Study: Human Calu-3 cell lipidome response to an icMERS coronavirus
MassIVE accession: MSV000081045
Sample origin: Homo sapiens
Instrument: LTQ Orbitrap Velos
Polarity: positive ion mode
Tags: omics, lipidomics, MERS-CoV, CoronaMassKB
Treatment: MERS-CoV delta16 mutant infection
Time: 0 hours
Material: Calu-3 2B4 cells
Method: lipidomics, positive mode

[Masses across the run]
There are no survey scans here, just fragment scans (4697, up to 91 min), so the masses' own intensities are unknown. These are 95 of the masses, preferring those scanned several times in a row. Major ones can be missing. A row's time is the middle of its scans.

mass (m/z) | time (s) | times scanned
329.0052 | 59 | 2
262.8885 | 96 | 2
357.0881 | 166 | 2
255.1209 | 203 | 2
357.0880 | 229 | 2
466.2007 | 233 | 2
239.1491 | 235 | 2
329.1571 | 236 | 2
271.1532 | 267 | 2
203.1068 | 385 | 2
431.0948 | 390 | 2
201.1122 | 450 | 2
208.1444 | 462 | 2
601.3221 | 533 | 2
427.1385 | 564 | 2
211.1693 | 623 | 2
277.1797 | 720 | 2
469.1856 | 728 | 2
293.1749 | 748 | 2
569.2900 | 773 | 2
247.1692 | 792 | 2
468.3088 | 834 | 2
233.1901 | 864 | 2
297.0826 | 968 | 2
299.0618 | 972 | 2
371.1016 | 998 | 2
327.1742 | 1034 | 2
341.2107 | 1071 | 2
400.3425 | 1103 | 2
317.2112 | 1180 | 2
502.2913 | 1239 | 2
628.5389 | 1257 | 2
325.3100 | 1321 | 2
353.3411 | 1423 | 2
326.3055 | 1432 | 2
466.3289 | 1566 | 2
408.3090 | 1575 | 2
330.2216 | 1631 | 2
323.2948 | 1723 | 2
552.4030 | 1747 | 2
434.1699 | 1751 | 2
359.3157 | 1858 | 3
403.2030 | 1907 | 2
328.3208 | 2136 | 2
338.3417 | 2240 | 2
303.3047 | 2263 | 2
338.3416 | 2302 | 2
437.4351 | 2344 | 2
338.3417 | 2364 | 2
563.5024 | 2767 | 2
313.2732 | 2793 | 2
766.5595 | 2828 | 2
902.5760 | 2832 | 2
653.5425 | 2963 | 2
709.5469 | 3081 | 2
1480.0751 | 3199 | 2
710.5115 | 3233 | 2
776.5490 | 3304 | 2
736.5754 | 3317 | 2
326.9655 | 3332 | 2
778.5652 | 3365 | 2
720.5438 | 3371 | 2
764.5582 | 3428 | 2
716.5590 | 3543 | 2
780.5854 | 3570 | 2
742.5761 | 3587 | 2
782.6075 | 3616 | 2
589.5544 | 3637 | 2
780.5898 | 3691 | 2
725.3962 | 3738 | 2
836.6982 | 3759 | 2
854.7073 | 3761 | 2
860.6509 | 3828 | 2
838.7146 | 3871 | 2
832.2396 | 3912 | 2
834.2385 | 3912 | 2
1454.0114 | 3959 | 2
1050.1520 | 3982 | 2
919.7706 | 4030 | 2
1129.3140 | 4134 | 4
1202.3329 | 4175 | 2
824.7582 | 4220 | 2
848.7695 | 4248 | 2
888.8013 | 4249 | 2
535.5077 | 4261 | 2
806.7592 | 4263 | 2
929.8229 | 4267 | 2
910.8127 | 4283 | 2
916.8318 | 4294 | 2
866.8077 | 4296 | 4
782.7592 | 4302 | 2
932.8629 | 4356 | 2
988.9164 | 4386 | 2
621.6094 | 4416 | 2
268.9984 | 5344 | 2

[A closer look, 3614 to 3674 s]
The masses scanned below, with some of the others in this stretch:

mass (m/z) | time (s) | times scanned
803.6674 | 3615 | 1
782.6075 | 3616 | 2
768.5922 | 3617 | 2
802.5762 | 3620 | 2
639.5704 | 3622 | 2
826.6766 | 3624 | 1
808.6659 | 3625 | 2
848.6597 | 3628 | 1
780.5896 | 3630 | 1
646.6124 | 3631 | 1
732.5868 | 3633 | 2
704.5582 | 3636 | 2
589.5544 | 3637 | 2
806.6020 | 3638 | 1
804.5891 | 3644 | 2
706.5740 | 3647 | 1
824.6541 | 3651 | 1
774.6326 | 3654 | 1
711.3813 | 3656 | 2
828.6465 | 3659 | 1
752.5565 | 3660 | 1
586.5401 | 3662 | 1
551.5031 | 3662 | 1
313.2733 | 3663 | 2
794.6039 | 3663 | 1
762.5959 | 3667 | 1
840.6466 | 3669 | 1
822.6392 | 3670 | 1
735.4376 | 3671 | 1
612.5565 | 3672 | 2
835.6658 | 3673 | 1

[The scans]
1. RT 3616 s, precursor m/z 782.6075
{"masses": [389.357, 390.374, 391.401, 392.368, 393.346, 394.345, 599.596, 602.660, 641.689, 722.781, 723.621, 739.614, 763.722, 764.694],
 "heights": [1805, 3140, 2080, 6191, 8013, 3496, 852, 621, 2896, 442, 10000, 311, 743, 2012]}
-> Best ion formula, uncertain: C45H85NO7P+. This scan alone may not settle the call.

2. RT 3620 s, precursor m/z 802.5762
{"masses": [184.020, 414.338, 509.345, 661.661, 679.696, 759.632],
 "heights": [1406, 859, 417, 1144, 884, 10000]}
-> Best ion formula, uncertain: C45H82NNaO7P+. This scan alone may not settle the call. Some main peaks are unassigned, so the spectrum may be mixed.

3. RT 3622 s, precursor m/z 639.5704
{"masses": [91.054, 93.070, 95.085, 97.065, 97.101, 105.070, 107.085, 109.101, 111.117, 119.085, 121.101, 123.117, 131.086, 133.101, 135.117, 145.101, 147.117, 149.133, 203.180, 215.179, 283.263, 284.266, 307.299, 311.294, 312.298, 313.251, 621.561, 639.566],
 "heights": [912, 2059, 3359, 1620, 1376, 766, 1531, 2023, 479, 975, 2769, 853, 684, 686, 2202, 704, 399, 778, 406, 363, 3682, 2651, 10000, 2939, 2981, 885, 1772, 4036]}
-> Best ion formula, uncertain: C43H75O3+.
Assigned peaks:
91.054 = C7H7+
93.070 = C7H9+
95.085 = C7H11+
97.065 = C6H9O+
97.101 = C7H13+
105.070 = C8H9+
107.085 = C8H11+
109.101 = C8H13+
111.117 = C8H15+
119.085 = C9H11+
121.101 = C9H13+
123.117 = C9H15+
131.086 = C10H11+
133.101 = C10H13+
135.117 = C10H15+
145.101 = C11H13+
149.133 = C11H17+
203.180 = C15H23+
283.263 = C18H35O2+
307.299 = C21H39O+
311.294 = C20H39O2+
313.251 = C22H33O+
621.561 = C43H73O2+ (loss of H2O)
639.566 = precursor

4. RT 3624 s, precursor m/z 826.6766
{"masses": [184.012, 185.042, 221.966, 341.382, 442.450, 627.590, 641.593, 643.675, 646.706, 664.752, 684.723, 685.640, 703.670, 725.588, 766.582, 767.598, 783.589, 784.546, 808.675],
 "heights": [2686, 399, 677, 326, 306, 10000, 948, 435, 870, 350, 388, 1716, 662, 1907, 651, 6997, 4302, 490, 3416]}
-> Best ion formula, uncertain: C48H92NO9+.

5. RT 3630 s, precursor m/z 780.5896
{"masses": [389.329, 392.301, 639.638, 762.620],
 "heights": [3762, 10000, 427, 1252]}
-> Ion formula C45H83NO7P+; adduct and structure open.

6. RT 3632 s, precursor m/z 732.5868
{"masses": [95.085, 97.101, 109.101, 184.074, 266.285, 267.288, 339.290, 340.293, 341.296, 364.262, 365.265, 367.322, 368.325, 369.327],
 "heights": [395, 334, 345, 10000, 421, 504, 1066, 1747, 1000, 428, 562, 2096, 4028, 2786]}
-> ether phosphatidylcholine; PC O-33:1; C41H82NO7P; [M+H]+.
Assigned peaks:
184.074 = C5H15NO4P+
266.285 = C18H36N+
339.290 = C21H39O3+
364.262 = C18H39NO4P+
367.322 = C23H43O3+

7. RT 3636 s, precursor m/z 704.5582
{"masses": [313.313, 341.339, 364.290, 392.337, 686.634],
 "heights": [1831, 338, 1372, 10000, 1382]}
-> Ion formula C39H79NO7P+; adduct and structure open. This scan alone may not settle the call.

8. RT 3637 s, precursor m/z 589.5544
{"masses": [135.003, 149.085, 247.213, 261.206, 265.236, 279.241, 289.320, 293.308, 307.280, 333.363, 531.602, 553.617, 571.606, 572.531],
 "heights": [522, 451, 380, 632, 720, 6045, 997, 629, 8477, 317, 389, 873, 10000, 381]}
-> Ion formula C39H73O3+; adduct and structure open. This scan alone may not settle the call. Some main peaks are unassigned, so the spectrum may be mixed.

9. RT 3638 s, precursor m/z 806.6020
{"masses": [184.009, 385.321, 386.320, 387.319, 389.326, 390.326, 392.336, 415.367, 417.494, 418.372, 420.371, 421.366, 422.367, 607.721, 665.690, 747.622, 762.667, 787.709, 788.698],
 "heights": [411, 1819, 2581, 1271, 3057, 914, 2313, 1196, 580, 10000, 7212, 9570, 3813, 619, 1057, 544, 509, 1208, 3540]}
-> Best ion formula, uncertain: C47H85NO7P+. This scan alone may not settle the call.
Assigned peaks:
421.366 = C27H49O3+

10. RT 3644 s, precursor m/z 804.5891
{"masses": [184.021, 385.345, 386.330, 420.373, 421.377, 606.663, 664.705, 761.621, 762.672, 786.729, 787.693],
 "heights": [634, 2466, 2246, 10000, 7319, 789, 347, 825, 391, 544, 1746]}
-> Ion formula C47H83NO7P+; adduct and structure open. Likely class: Glycerophospholipids. This scan alone may not settle the call.
Assigned peaks:
385.345 = C27H45O+

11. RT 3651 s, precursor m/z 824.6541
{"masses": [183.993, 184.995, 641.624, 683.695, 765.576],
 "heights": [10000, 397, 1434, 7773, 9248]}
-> Best ion formula, uncertain: C48H91NO7P+.
Assigned peaks:
183.993 = C7H5O4P+•
641.624 = C44H81O2+ (loss of C4H10NO5P)
683.695 = C47H89NO+•
765.576 = C45H82O7P+ (loss of C3H9N)

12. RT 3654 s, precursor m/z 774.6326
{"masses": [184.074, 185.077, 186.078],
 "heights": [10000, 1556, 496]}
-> Level 3: PC O-36:1 | C44H88NO7P | [M+H]+.
Assigned peaks:
184.074 = C5H15NO4P+

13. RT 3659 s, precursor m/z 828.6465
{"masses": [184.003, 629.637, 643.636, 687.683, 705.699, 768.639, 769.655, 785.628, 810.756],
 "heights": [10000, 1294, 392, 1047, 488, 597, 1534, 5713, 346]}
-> Best ion formula, uncertain: C47H91NO8P+. This scan alone may not settle the call.

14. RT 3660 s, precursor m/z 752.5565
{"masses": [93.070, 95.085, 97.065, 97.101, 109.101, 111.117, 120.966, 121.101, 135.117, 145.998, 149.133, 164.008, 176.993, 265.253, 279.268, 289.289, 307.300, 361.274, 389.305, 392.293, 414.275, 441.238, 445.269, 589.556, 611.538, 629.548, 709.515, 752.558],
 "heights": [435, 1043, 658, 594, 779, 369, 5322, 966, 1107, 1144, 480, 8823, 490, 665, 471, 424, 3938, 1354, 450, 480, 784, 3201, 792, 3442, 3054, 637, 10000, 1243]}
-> Likely the lipid PE O-36:2 (C41H80NO7P, [M+Na]+). Another ion of the same compound would help confirm this.
Assigned peaks:
93.070 = C7H9+
95.085 = C7H11+
97.065 = C6H9O+
97.101 = C7H13+
109.101 = C8H13+
121.101 = C9H13+
135.117 = C10H15+
145.998 = C2H6NNaO3P+
149.133 = C11H17+
164.008 = C2H8NNaO4P+
176.993 = C3H7NaO5P+
265.253 = C18H33O+
279.268 = C19H35O+
289.289 = C21H37+
307.300 = C21H39O+
361.274 = C23H37O3+
389.305 = C25H41O3+
414.275 = C20H42NNaO4P+
441.238 = C21H39NaO6P+
445.269 = C21H43NaO6P+
611.538 = C39H72NaO3+ (loss of C2H8NO4P)
629.548 = C39H74NaO4+ (loss of C2H6NO3P)
709.515 = C39H75NaO7P+ (loss of C2H5N)
752.558 = precursor

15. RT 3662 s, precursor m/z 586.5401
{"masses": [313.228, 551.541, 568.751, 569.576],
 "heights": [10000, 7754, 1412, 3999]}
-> Ion formula C35H72NO5+; adduct and structure open. This scan alone may not settle the call. Some main peaks are unassigned, so the spectrum may be mixed.

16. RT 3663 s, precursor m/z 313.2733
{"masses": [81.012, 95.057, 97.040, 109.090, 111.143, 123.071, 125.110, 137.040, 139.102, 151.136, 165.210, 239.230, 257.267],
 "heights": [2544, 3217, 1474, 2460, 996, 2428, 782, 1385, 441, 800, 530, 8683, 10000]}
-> Best ion formula, uncertain: C19H37O3+. This scan alone may not settle the call. Some main peaks are unassigned, so the spectrum may be mixed.

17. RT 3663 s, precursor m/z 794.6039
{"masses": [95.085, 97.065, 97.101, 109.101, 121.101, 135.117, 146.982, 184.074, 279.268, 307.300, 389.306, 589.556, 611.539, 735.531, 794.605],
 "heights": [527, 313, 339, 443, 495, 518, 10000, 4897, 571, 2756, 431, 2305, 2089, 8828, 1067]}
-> A weak lead: PC O-36:2, C44H86NO7P, [M+Na]+.
Assigned peaks:
95.085 = C7H11+
109.101 = C8H13+
121.101 = C9H13+
135.117 = C10H15+
146.982 = C2H5NaO4P+
279.268 = C19H35O+
307.300 = C21H39O+
389.306 = C25H41O3+
589.556 = C39H73O3+
735.531 = C41H77NaO7P+ (loss of C3H9N)
794.605 = precursor

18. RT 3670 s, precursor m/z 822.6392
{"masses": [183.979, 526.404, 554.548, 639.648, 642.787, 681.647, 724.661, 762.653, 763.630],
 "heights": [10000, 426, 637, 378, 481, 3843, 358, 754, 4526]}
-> A weak lead: PC O-40:5, C48H88NO7P, [M+H]+. This scan alone may not settle the call.
Assigned peaks:
526.404 = C30H57NO4P+

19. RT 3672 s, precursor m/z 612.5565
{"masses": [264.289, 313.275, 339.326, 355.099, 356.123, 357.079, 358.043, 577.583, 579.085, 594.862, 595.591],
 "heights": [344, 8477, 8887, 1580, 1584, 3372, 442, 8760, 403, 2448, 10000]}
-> Best ion formula, uncertain: C37H74NO5+. This scan alone may not settle the call. Some main peaks are unassigned, so the spectrum may be mixed.

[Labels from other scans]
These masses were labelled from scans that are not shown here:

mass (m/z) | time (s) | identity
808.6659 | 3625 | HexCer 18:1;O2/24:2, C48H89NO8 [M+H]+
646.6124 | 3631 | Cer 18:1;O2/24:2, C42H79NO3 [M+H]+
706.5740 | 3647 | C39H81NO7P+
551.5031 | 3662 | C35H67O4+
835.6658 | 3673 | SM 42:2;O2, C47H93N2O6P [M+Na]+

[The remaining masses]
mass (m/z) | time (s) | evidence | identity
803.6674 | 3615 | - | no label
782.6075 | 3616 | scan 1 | tentatively C45H85NO7P+
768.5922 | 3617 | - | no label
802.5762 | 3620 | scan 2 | tentatively C45H82NNaO7P+ (the spectrum may be mixed)
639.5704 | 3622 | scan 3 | tentatively C43H75O3+
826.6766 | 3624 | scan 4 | tentatively C48H92NO9+
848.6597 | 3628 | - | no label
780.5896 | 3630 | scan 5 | probably C45H83NO7P+
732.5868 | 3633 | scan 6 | PC O-33:1, C41H82NO7P [M+H]+
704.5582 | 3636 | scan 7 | probably C39H79NO7P+
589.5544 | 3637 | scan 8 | probably C39H73O3+ (the spectrum may be mixed)
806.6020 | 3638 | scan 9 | tentatively C47H85NO7P+
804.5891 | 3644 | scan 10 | probably C47H83NO7P+
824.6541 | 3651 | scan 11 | tentatively C48H91NO7P+
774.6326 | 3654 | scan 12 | PC O-36:1, C44H88NO7P [M+H]+
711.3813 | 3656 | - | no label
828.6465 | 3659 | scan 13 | tentatively C47H91NO8P+
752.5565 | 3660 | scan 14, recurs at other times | likely PE O-36:2, C41H80NO7P [M+Na]+ (perhaps background, or a peak's tail)
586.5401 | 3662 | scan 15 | probably C35H72NO5+ (the spectrum may be mixed)
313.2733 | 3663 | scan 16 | tentatively C19H37O3+ (the spectrum may be mixed)
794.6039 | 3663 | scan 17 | tentatively PC O-36:2, C44H86NO7P [M+Na]+
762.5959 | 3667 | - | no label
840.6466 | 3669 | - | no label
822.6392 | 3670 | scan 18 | tentatively PC O-40:5, C48H88NO7P [M+H]+
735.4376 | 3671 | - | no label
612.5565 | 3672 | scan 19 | tentatively C37H74NO5+ (the spectrum may be mixed)